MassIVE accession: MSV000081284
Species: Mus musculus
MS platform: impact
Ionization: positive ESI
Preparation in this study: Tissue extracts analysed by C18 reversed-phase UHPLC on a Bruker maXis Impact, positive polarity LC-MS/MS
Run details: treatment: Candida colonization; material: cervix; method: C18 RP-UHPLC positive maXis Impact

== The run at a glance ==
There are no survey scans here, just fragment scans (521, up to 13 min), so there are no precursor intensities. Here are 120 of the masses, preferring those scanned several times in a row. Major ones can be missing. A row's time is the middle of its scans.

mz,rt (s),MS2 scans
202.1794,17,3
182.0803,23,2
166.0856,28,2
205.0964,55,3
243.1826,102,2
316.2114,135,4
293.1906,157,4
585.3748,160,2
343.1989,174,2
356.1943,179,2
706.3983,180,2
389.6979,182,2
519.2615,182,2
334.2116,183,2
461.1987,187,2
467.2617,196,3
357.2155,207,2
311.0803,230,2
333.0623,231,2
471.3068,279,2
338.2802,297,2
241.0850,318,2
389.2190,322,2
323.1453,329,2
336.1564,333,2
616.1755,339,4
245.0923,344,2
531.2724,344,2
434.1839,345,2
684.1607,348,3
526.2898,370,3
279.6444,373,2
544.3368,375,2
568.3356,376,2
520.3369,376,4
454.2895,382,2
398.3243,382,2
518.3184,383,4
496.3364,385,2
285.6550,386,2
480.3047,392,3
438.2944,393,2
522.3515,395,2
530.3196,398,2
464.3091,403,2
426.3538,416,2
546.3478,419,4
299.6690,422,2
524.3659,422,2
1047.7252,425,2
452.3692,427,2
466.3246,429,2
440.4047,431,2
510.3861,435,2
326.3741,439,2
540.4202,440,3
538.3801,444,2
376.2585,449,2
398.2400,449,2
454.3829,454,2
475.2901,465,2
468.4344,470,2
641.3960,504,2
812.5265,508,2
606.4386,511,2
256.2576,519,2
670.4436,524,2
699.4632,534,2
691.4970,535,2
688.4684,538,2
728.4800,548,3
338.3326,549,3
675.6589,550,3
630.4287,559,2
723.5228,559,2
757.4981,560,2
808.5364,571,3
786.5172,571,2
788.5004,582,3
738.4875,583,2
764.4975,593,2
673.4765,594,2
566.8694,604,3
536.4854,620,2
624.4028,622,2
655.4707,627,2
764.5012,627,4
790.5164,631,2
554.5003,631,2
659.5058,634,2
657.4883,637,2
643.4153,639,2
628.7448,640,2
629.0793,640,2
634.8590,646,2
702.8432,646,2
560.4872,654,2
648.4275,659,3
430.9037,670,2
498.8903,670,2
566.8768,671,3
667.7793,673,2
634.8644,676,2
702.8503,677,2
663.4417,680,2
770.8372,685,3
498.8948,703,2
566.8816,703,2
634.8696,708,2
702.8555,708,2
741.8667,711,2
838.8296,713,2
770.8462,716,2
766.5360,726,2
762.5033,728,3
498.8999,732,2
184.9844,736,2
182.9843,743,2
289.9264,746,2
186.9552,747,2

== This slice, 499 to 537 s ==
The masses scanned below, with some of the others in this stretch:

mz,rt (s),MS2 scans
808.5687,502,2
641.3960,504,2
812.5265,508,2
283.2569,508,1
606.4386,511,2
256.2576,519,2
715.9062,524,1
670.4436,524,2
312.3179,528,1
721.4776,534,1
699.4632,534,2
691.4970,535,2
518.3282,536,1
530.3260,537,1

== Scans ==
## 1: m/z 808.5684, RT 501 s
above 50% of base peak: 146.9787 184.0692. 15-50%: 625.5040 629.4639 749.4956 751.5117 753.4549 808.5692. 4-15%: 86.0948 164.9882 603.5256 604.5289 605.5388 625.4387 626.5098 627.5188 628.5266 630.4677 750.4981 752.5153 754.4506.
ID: Mass differences fit C3H9N to 749.4956. Fragments with one fitting formula: 86.0948 C5H12N+. No confident formula. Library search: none.

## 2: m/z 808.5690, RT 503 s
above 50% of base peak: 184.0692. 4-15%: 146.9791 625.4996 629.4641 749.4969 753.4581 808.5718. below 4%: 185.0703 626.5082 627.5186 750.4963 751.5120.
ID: Tentative composition C46H81NO8P+. What was isolated is the M+2 isotope of that ion.

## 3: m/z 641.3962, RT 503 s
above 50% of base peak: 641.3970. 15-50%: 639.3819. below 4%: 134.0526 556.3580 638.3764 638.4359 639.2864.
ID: Tentative composition C36H58NaO8+. This scan alone may not settle the call.

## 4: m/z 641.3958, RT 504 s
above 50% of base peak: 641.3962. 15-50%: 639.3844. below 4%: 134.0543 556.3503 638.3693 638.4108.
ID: Tentative composition C36H58NaO8+. This scan alone may not settle the call.

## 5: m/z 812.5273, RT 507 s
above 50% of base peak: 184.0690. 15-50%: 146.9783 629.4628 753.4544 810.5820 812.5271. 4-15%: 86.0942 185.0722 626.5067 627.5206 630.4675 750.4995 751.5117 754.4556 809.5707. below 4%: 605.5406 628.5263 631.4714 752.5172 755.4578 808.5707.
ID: Mass differences fit C3H9N to 753.4544. Assigned product ions: 753.4544 C39H71NaO10P+, 86.0942 C5H12N+. Tentative composition C42H80NNaO10P+. Confidence 0.62. Class: Glycerophospholipids.

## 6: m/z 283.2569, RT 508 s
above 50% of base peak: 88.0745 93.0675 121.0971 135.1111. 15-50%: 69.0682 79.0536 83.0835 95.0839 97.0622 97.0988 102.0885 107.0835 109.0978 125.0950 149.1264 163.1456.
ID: Fragments with one fitting formula: 83.0835 C6H11+, 69.0682 C5H9+. No confident formula. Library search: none.

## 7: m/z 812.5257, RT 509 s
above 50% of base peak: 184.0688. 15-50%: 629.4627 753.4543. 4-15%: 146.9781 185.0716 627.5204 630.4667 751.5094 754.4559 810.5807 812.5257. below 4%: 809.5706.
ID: Mass differences fit C3H9N to 753.4543. Tentative composition C42H80NNaO10P+. Confidence 0.62. Class: Glycerophospholipids.

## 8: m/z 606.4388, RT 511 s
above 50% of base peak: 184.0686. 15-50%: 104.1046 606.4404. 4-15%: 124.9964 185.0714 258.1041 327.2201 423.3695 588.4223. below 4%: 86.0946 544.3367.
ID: Ion formula C32H65NO7P+; adduct and structure open. This scan alone may not settle the call. Some main peaks are unassigned, so the spectrum may be mixed.

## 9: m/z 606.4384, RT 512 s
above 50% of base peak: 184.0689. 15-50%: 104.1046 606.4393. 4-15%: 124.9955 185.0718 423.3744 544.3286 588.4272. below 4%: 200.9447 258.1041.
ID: Peaks explained: 588.4272 C32H63NO6P+, 104.1046 C5H14NO+. Ion formula C32H65NO7P+; adduct and structure open.

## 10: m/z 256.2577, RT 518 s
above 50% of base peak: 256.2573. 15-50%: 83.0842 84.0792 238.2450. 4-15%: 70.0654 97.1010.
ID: Mass differences fit H2O to 238.2450. No confident formula. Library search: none.

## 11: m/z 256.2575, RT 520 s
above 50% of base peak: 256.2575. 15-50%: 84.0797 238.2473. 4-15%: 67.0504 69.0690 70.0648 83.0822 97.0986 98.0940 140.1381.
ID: Mass differences fit H2O to 238.2473. No confident formula. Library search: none.

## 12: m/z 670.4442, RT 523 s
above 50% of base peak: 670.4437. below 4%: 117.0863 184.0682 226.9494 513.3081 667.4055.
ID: Tentative composition C36H65NO8P+. This scan alone may not settle the call.

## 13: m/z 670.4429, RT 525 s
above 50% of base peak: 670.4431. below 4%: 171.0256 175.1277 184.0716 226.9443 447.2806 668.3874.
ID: Assigned product ions: 447.2806 C23H44O6P+, 184.0716 C5H15NO4P+, 171.0256 C7H7O5+. Lipid: PC 28:4 (C36H64NO8P, [M+H]+).

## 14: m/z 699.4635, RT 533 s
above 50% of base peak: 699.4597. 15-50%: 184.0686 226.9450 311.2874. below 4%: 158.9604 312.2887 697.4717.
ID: Tentative composition C37H68N2O8P+. This scan alone may not settle the call.

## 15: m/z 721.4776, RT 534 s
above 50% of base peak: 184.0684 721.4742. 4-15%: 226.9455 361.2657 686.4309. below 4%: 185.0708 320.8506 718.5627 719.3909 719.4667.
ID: Tentative composition C39H71NaO8P+. This ion alone may not settle the call. Confidence 0.89.

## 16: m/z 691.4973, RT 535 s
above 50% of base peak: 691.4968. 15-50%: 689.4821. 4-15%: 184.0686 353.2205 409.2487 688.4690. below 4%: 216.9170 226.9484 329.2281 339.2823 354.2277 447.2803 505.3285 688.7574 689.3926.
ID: Candidate ion formulas, none certain: C36H72N2O8P+ 0.09. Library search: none.

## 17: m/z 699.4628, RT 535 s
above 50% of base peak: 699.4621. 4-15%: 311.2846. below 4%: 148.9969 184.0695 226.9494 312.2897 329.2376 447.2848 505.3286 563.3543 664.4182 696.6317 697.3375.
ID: Tentative composition C37H68N2O8P+.

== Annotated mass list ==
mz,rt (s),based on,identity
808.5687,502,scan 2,perhaps an isotope peak of C46H81NO8P+
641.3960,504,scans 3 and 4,tentatively C36H58NaO8+
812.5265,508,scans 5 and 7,tentatively C42H80NNaO10P+
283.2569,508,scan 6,unknown
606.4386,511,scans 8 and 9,probably C32H65NO7P+ (the spectrum may be mixed)
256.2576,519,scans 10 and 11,unknown
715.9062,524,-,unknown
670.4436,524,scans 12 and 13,"PC 28:4, C36H64NO8P [M+H]+"
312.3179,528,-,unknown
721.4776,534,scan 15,tentatively C39H71NaO8P+
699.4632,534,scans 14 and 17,tentatively C37H68N2O8P+
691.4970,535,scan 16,unknown
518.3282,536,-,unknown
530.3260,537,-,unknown